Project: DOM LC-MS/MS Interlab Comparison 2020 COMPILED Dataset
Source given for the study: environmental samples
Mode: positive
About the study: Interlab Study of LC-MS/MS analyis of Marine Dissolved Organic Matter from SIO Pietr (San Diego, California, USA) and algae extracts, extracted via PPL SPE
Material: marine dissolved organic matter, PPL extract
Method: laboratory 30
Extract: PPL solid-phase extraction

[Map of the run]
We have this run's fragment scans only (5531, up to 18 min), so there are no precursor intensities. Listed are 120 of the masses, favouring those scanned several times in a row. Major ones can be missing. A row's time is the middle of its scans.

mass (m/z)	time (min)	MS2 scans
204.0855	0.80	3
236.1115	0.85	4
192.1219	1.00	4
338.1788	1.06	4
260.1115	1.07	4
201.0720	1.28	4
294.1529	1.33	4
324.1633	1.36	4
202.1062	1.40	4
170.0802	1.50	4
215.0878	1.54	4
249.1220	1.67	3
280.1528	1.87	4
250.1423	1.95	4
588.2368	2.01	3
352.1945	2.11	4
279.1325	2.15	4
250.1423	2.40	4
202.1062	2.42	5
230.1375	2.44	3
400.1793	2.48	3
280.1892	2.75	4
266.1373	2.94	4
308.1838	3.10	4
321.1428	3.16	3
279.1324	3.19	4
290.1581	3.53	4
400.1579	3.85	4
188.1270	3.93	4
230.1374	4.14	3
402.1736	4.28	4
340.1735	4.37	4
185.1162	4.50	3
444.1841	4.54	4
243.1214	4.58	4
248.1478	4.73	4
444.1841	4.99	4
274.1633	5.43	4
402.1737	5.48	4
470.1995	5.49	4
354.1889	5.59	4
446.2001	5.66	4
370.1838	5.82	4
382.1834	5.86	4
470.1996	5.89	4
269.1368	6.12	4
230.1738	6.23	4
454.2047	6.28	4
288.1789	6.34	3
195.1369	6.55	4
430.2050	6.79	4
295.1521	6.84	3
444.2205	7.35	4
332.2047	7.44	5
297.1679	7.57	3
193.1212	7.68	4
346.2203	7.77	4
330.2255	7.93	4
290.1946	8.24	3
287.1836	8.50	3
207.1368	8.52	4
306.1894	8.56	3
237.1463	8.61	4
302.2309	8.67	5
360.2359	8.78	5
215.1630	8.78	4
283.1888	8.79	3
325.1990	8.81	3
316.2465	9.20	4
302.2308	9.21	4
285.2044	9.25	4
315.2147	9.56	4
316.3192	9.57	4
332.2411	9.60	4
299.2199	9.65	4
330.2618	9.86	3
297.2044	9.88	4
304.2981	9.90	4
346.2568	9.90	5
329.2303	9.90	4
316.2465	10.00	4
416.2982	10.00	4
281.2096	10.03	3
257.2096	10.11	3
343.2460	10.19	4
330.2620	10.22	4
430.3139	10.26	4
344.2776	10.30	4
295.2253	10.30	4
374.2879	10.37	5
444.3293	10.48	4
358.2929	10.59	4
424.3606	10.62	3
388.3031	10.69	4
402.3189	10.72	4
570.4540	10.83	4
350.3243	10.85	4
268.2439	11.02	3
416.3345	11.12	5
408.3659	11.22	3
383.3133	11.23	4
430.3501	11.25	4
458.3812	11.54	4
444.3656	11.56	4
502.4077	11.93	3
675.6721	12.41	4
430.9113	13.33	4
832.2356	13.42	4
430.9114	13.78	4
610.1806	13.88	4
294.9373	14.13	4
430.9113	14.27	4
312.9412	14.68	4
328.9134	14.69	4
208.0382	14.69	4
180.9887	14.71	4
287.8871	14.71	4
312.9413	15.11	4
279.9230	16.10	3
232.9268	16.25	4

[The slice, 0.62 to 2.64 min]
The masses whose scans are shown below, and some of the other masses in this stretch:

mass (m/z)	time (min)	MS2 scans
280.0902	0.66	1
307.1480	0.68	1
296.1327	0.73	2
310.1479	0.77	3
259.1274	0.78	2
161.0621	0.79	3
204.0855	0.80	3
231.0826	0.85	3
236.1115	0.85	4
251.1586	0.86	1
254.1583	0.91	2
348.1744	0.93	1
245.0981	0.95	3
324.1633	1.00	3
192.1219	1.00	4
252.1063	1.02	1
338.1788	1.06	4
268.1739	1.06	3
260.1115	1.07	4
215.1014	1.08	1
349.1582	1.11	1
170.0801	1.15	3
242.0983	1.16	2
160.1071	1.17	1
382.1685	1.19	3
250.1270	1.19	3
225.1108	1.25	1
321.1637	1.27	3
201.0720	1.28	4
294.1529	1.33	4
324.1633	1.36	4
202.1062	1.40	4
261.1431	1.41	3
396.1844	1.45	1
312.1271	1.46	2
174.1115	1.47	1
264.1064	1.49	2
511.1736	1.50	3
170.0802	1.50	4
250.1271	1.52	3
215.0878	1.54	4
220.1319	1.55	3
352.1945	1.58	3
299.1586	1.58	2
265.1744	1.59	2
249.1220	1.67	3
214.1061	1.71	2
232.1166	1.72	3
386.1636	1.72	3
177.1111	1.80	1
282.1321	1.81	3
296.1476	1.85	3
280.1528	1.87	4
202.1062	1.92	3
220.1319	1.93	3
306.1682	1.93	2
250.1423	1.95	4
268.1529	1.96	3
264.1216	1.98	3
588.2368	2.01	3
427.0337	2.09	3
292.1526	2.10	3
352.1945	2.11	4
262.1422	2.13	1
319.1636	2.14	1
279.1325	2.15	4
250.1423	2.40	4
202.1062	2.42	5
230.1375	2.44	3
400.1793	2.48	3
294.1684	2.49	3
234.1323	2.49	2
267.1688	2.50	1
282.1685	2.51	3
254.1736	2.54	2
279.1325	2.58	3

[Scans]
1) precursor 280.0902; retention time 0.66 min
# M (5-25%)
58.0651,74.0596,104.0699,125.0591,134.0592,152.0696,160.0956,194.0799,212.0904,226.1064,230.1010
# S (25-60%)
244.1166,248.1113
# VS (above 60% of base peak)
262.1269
The ion is C8H20NNaO6P+. A better scan would help confirm this.

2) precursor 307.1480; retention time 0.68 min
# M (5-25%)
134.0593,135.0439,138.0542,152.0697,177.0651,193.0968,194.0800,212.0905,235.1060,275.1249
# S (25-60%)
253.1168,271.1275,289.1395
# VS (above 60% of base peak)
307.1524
Precursor loses 2 H2O to 271.1275, 3 H2O to 253.1168. Small ions: 152.0697 C8H10NO2+, 138.0542 C7H8NO2+. No confident formula. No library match.

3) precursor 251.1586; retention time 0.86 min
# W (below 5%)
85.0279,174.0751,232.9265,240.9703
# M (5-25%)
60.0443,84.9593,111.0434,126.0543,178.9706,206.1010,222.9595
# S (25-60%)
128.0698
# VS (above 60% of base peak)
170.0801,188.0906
Likely formula C10H19NO5 ([M+NH4]+, ion C10H23N2O5+). Confidence 0.91.
Annotated peaks:
  206.1010 C8H16NO5+
  188.0906 C8H14NO4+
  174.0751 C7H12NO4+
  170.0801 C8H12NO3+
  128.0698 C6H10NO2+
  126.0543 C6H8NO2+
  111.0434 C6H7O2+
  85.0279 C4H5O2+
  60.0443 C2H6NO+

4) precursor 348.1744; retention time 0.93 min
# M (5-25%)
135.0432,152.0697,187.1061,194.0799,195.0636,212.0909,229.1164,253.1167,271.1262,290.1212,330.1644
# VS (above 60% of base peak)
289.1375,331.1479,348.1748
Tentative composition C14H26N3O7+. Confidence 0.52.
Annotated peaks:
  348.1748 C14H26N3O7+ (precursor)
  331.1479 C14H23N2O7+
  330.1644 C14H24N3O6+
  290.1212 C12H20NO7+
  289.1375 C12H21N2O6+
  253.1167 C12H17N2O4+
  229.1164 C10H17N2O4+
  212.0909 C10H14NO4+
  187.1061 C8H15N2O3+
  152.0697 C8H10NO2+
  135.0432 C8H7O2+

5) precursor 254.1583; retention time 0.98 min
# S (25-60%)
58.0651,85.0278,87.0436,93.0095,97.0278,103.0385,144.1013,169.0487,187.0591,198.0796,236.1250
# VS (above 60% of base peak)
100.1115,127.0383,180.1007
The ion is C10H24NO6+. Another ion of the same compound would help confirm this. Confidence 0.90.
Annotated peaks:
  144.1013 C7H14NO2+
  127.0383 C6H7O3+
  103.0385 C4H7O3+
  100.1115 C6H14N+
  97.0278 C5H5O2+
  87.0436 C4H7O2+
  85.0278 C4H5O2+
  58.0651 C3H8N+

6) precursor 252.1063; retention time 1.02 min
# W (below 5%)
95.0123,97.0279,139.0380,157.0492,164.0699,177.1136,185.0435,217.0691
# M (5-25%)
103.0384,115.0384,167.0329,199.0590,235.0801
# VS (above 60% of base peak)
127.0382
Likely formula C9H14O7 ([M+NH4]+, ion C9H18NO7+). Confidence 0.97.
Annotated peaks:
  235.0801 C9H15O7+
  199.0590 C9H11O5+
  185.0435 C8H9O5+
  167.0329 C8H7O4+
  139.0380 C7H7O3+
  127.0382 C6H7O3+
  115.0384 C5H7O3+
  103.0384 C4H7O3+
  97.0279 C5H5O2+

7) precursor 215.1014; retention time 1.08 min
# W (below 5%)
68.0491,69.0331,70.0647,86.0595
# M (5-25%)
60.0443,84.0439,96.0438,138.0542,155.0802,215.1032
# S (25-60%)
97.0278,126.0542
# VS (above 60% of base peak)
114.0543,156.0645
The ion is C9H15N2O4+. Confidence 0.99.
Annotated peaks:
  215.1032 C9H15N2O4+ (precursor)
  156.0645 C7H10NO3+
  155.0802 C7H11N2O2+
  138.0542 C7H8NO2+
  126.0542 C6H8NO2+
  114.0543 C5H8NO2+
  97.0278 C5H5O2+
  96.0438 C5H6NO+
  86.0595 C4H8NO+
  84.0439 C4H6NO+
  70.0647 C4H8N+
  60.0443 C2H6NO+

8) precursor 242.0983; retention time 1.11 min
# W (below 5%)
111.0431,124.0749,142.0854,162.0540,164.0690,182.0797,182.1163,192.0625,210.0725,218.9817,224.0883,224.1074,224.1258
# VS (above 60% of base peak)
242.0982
Likely formula C9H17NO5 ([M+Na]+, ion C9H17NNaO5+). Another ion of the same compound would help confirm this. Confidence 0.93.
Annotated peaks:
  242.0982 C9H17NNaO5+ (precursor)
  224.0883 C9H15NNaO4+
  210.0725 C8H13NNaO4+
  182.0797 C9H12NO3+
  164.0690 C9H10NO2+
  142.0854 C7H12NO2+
  124.0749 C7H10NO+
  111.0431 C6H7O2+

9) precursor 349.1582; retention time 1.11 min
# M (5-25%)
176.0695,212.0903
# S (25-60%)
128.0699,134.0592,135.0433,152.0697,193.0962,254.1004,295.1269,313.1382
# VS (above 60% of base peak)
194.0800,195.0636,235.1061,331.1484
Likely formula C14H24N2O8 ([M+H]+, ion C14H25N2O8+). Confidence 0.91.
Annotated peaks:
  331.1484 C14H23N2O7+
  313.1382 C14H21N2O6+
  295.1269 C14H19N2O5+
  254.1004 C12H16NO5+
  235.1061 C12H15N2O3+
  212.0903 C10H14NO4+
  176.0695 C10H10NO2+
  152.0697 C8H10NO2+
  135.0433 C8H7O2+
  134.0592 C8H8NO+
  128.0699 C6H10NO2+

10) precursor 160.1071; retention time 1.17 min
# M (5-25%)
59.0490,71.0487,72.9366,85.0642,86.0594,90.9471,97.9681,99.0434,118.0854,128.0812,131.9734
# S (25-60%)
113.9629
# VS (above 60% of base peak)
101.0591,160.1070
Likely formula C6H13N3O2 ([M+H]+, ion C6H14N3O2+). Confidence 0.97. Likely class: Carboxylic acids and derivatives.
Annotated peaks:
  160.1070 C6H14N3O2+ (precursor)
  128.0812 C5H10N3O+
  118.0854 C5H12NO2+
  101.0591 C5H9O2+
  99.0434 C5H7O2+
  86.0594 C4H8NO+
  85.0642 C5H9O+
  71.0487 C4H7O+
  59.0490 C3H7O+
Structure candidates for C6H13N3O2 [M+H]+, most likely first:
  Guanidinobutyric acid methyl ester, COC(=O)CCCNC(=N)N 0.32
  not listed 0.68

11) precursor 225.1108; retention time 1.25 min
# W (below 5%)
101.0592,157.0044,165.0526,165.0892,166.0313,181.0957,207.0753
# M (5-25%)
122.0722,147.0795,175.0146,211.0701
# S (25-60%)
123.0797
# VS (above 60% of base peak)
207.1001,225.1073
Precursor loses H2O to 207.1001. Tentative formulas, best first: C12H17O4+ 0.95. Top candidate: [M+H]+ of C12H16O4. Assuming C12H17O4+: fragment formulas: 207.1001 C12H15O3+, 165.0892 C10H13O2+, 147.0795 C10H11O+, 123.0797 C8H11O+. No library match.

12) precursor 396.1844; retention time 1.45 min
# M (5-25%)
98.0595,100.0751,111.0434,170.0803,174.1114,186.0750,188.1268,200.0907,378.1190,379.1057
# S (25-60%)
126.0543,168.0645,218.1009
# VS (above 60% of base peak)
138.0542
Tentatively COC1OC(C)C(OC2OC(CO)C(O)C(OC)C2NC(C)=O)C(O)C1O or a related isomer (C16H29NO10, [M+H]+). Confidence 0.50.
Annotated peaks:
  218.1009 C9H16NO5+
  200.0907 C9H14NO4+
  188.1268 C9H18NO3+
  186.0750 C8H12NO4+
  174.1114 C8H16NO3+
  170.0803 C8H12NO3+
  168.0645 C8H10NO3+
  138.0542 C7H8NO2+
  126.0543 C6H8NO2+
  111.0434 C6H7O2+
  100.0751 C5H10NO+
  98.0595 C5H8NO+

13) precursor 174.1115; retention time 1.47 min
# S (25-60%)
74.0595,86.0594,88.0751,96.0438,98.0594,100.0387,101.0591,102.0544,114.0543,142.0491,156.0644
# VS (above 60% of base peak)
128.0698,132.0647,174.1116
Likely formula C8H15NO3 ([M+H]+, ion C8H16NO3+). Confidence 0.78.
Annotated peaks:
  174.1116 C8H16NO3+ (precursor)
  132.0647 C5H10NO3+
  128.0698 C6H10NO2+
  114.0543 C5H8NO2+
  102.0544 C4H8NO2+
  101.0591 C5H9O2+
  100.0387 C4H6NO2+
  98.0594 C5H8NO+
  96.0438 C5H6NO+
  88.0751 C4H10NO+
  86.0594 C4H8NO+
  74.0595 C3H8NO+

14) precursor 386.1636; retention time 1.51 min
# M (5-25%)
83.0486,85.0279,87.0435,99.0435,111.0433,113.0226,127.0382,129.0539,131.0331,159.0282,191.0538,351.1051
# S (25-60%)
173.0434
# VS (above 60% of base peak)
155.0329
Likely formula C14H24O11 ([M+NH4]+, ion C14H28NO11+). Confidence 1.00.
Annotated peaks:
  191.0538 C7H11O6+
  173.0434 C7H9O5+
  159.0282 C6H7O5+
  155.0329 C7H7O4+
  131.0331 C5H7O4+
  129.0539 C6H9O3+
  127.0382 C6H7O3+
  113.0226 C5H5O3+
  111.0433 C6H7O2+
  99.0435 C5H7O2+
  87.0435 C4H7O2+
  85.0279 C4H5O2+
  83.0486 C5H7O+

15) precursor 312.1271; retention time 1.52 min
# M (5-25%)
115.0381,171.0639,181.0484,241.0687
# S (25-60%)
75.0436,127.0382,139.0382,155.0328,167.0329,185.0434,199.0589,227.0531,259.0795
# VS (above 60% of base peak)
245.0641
Likely formula C11H18O9 ([M+NH4]+, ion C11H22NO9+). Confidence 0.99.
Annotated peaks:
  259.0795 C11H15O7+
  245.0641 C10H13O7+
  241.0687 C11H13O6+
  227.0531 C10H11O6+
  199.0589 C9H11O5+
  185.0434 C8H9O5+
  181.0484 C9H9O4+
  171.0639 C8H11O4+
  167.0329 C8H7O4+
  155.0328 C7H7O4+
  139.0382 C7H7O3+
  127.0382 C6H7O3+
  115.0381 C5H7O3+
  75.0436 C3H7O2+

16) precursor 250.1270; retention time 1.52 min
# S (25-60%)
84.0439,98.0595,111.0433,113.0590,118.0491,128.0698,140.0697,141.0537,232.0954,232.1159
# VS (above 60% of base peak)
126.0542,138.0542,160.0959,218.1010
Likely formula C10H19NO6 ([M+H]+, ion C10H20NO6+). Confidence 0.93.
Annotated peaks:
  232.1159 C10H18NO5+
  218.1010 C9H16NO5+
  160.0959 C7H14NO3+
  141.0537 C7H9O3+
  140.0697 C7H10NO2+
  138.0542 C7H8NO2+
  128.0698 C6H10NO2+
  126.0542 C6H8NO2+
  118.0491 C4H8NO3+
  113.0590 C6H9O2+
  111.0433 C6H7O2+
  98.0595 C5H8NO+
  84.0439 C4H6NO+

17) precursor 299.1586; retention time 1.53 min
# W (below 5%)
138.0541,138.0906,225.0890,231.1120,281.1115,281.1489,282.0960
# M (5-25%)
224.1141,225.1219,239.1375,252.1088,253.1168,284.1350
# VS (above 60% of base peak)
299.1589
Likely formula C14H22N2O5 ([M+H]+, ion C14H23N2O5+). Confidence 0.95.
Annotated peaks:
  299.1589 C14H23N2O5+ (precursor)
  284.1350 C13H20N2O5+•
  253.1168 C12H17N2O4+
  252.1088 C12H16N2O4+•
  239.1375 C12H19N2O3+
  231.1120 C13H15N2O2+
  225.1219 C11H17N2O3+
  224.1141 C11H16N2O3+•
  138.0906 C8H12NO+
  138.0541 C7H8NO2+

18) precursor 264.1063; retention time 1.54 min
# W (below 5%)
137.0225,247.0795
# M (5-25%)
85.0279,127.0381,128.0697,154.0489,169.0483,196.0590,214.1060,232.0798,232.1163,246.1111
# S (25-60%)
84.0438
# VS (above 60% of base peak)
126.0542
The ion is C10H18NO7+. Confidence 0.99.
Annotated peaks:
  247.0795 C10H15O7+
  232.0798 C9H14NO6+
  196.0590 C9H10NO4+
  169.0483 C8H9O4+
  154.0489 C7H8NO3+
  128.0697 C6H10NO2+
  127.0381 C6H7O3+
  126.0542 C6H8NO2+
  85.0279 C4H5O2+
  84.0438 C4H6NO+

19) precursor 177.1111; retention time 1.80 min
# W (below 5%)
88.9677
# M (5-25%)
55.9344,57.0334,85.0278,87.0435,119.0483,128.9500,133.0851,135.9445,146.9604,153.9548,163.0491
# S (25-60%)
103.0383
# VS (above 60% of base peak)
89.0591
The ion is C8H17O4+. Confidence 1.00.
Annotated peaks:
  133.0851 C6H13O3+
  103.0383 C4H7O3+
  89.0591 C4H9O2+
  87.0435 C4H7O2+
  85.0278 C4H5O2+
  57.0334 C3H5O+

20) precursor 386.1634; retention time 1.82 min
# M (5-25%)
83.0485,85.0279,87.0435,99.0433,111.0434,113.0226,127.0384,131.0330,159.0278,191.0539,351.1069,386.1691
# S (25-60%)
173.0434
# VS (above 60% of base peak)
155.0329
Likely formula C14H24O11 ([M+NH4]+, ion C14H28NO11+). Confidence 0.99.
Annotated peaks:
  191.0539 C7H11O6+
  173.0434 C7H9O5+
  159.0278 C6H7O5+
  155.0329 C7H7O4+
  131.0330 C5H7O4+
  127.0384 C6H7O3+
  113.0226 C5H5O3+
  111.0434 C6H7O2+
  99.0433 C5H7O2+
  87.0435 C4H7O2+
  85.0279 C4H5O2+
  83.0485 C5H7O+

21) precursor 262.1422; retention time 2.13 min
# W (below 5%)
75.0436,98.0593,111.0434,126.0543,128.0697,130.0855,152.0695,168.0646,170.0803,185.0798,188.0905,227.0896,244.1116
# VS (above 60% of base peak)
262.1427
The ion is C15H20NO3+. Confidence 1.00.
Annotated peaks:
  262.1427 C15H20NO3+ (precursor)
  170.0803 C8H12NO3+
  168.0646 C8H10NO3+
  152.0695 C8H10NO2+
  130.0855 C6H12NO2+
  128.0697 C6H10NO2+
  126.0543 C6H8NO2+
  111.0434 C6H7O2+
  98.0593 C5H8NO+
  75.0436 C3H7O2+

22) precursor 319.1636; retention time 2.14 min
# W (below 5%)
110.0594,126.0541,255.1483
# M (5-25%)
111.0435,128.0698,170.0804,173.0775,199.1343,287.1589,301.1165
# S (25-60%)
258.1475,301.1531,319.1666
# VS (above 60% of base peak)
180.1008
The ion is C17H23N2O4+. Confidence 0.97.
Annotated peaks:
  319.1666 C17H23N2O4+ (precursor)
  301.1531 C17H21N2O3+
  258.1475 C16H20NO2+
  255.1483 C16H19N2O+
  180.1008 C10H14NO2+
  170.0804 C8H12NO3+
  128.0698 C6H10NO2+
  111.0435 C6H7O2+
  110.0594 C6H8NO+

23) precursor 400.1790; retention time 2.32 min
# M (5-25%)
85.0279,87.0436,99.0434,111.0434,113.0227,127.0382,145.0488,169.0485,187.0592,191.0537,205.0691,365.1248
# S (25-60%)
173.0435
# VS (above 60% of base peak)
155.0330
Likely formula C15H26O11 ([M+NH4]+, ion C15H30NO11+). Confidence 0.98.
Annotated peaks:
  205.0691 C8H13O6+
  191.0537 C7H11O6+
  187.0592 C8H11O5+
  173.0435 C7H9O5+
  169.0485 C8H9O4+
  155.0330 C7H7O4+
  145.0488 C6H9O4+
  127.0382 C6H7O3+
  113.0227 C5H5O3+
  111.0434 C6H7O2+
  99.0434 C5H7O2+
  87.0436 C4H7O2+
  85.0279 C4H5O2+

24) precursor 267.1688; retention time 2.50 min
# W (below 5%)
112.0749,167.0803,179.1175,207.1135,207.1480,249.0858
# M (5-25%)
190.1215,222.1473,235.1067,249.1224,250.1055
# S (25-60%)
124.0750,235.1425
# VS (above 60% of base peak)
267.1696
The ion is C14H23N2O3+. Confidence 0.97.
Annotated peaks:
  267.1696 C14H23N2O3+ (precursor)
  235.1425 C13H19N2O2+
  222.1473 C13H20NO2+
  207.1480 C12H19N2O+
  190.1215 C12H16NO+
  179.1175 C10H15N2O+
  167.0803 C8H11N2O2+
  124.0750 C7H10NO+
  112.0749 C6H10NO+

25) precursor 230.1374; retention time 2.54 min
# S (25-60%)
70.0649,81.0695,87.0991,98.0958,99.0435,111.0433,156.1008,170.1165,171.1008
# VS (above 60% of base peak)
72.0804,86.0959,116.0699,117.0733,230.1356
Likely formula C11H19NO4 ([M+H]+, ion C11H20NO4+). Confidence 0.88.
Annotated peaks:
  230.1356 C11H20NO4+ (precursor)
  171.1008 C9H15O3+
  170.1165 C9H16NO2+
  156.1008 C8H14NO2+
  116.0699 C5H10NO2+
  111.0433 C6H7O2+
  99.0435 C5H7O2+
  98.0958 C6H12N+
  86.0959 C5H12N+
  81.0695 C6H9+
  72.0804 C4H10N+
  70.0649 C4H8N+

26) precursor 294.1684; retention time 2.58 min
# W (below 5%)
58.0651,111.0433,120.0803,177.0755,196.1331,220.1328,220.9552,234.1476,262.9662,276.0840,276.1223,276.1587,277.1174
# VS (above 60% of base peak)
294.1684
Tentative composition C16H24NO4+. Confidence 0.53.
Annotated peaks:
  294.1684 C16H24NO4+ (precursor)
  276.1587 C16H22NO3+
  234.1476 C14H20NO2+
  220.1328 C13H18NO2+
  120.0803 C8H10N+
  111.0433 C6H7O2+
  58.0651 C3H8N+

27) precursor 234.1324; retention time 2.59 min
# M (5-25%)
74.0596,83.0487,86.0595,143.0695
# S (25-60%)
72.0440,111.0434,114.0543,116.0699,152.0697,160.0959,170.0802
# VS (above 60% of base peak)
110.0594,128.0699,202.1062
Tentatively N-(4-hydroxy-5,6-dimethoxy-2-methyloxan-3-yl)acetamide, COC1OC(C)C(NC(C)=O)C(O)C1OC or a related isomer (C10H19NO5, [M+H]+). Confidence 0.51.
Annotated peaks:
  202.1062 C9H16NO4+
  170.0802 C8H12NO3+
  160.0959 C7H14NO3+
  152.0697 C8H10NO2+
  143.0695 C7H11O3+
  128.0699 C6H10NO2+
  116.0699 C5H10NO2+
  114.0543 C5H8NO2+
  111.0434 C6H7O2+
  110.0594 C6H8NO+
  86.0595 C4H8NO+
  83.0487 C5H7O+
  74.0596 C3H8NO+
  72.0440 C3H6NO+

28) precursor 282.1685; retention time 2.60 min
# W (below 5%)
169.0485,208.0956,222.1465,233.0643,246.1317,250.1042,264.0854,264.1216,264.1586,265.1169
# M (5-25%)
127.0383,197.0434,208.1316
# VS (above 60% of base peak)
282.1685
Likely formula C15H23NO4 ([M+H]+, ion C15H24NO4+).

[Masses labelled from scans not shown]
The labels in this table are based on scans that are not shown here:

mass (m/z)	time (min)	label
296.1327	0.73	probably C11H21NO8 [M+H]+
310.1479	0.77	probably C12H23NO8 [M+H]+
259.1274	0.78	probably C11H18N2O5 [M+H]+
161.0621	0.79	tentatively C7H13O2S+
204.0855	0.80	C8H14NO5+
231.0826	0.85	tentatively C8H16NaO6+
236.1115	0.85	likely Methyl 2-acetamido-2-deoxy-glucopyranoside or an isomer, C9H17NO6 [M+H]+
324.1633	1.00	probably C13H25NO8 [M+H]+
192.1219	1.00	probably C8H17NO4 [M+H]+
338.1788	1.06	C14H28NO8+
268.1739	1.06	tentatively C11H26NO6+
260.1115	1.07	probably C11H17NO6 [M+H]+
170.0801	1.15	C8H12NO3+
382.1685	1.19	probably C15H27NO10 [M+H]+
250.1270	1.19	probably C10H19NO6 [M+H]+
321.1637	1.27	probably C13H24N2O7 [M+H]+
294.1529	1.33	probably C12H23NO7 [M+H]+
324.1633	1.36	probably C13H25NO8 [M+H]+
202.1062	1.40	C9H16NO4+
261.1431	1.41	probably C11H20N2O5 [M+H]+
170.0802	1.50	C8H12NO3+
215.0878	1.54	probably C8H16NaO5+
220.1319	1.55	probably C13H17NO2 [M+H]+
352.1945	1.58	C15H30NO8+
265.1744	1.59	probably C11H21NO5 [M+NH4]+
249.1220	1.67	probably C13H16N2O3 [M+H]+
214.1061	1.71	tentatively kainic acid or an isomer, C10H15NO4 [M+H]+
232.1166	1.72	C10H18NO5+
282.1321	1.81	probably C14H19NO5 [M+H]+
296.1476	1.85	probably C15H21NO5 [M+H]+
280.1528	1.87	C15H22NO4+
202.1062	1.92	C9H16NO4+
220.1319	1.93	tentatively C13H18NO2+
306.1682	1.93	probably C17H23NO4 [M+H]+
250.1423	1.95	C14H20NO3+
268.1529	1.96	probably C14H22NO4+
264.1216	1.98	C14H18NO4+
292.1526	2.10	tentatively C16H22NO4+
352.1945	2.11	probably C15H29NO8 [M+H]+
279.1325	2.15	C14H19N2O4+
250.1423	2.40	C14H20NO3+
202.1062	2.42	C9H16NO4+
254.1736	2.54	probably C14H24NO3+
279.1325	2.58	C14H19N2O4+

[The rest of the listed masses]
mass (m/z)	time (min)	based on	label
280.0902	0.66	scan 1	probably C8H20NNaO6P+
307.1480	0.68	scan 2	unlabelled
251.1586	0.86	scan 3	probably C10H19NO5 [M+NH4]+
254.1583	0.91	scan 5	probably C10H24NO6+
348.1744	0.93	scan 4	tentatively C14H26N3O7+
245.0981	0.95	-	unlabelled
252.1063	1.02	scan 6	probably C9H14O7 [M+NH4]+
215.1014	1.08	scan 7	C9H15N2O4+
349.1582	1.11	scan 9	probably C14H24N2O8 [M+H]+
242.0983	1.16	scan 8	probably C9H17NO5 [M+Na]+
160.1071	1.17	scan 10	probably C6H13N3O2 [M+H]+
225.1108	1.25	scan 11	unlabelled
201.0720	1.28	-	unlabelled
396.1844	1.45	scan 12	tentatively COC1OC(C)C(OC2OC(CO)C(O)C(OC)C2NC(C)=O)C(O)C1O or an isomer, C16H29NO10 [M+H]+
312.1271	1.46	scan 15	probably C11H18O9 [M+NH4]+
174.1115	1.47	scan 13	probably C8H15NO3 [M+H]+
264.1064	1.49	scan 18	C10H18NO7+
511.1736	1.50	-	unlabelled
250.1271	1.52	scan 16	probably C10H19NO6 [M+H]+
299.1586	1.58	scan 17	probably C14H22N2O5 [M+H]+
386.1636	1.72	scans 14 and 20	probably C14H24O11 [M+NH4]+
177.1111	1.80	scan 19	C8H17O4+
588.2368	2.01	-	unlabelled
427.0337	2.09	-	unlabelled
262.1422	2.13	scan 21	C15H20NO3+
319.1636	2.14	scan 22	C17H23N2O4+
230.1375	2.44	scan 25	probably C11H19NO4 [M+H]+
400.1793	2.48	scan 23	probably C15H26O11 [M+NH4]+
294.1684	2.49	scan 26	tentatively C16H24NO4+
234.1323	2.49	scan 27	tentatively N-(4-hydroxy-5,6-dimethoxy-2-methyloxan-3-yl)acetamide or an isomer, C10H19NO5 [M+H]+
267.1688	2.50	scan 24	C14H23N2O3+
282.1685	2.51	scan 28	probably C15H23NO4 [M+H]+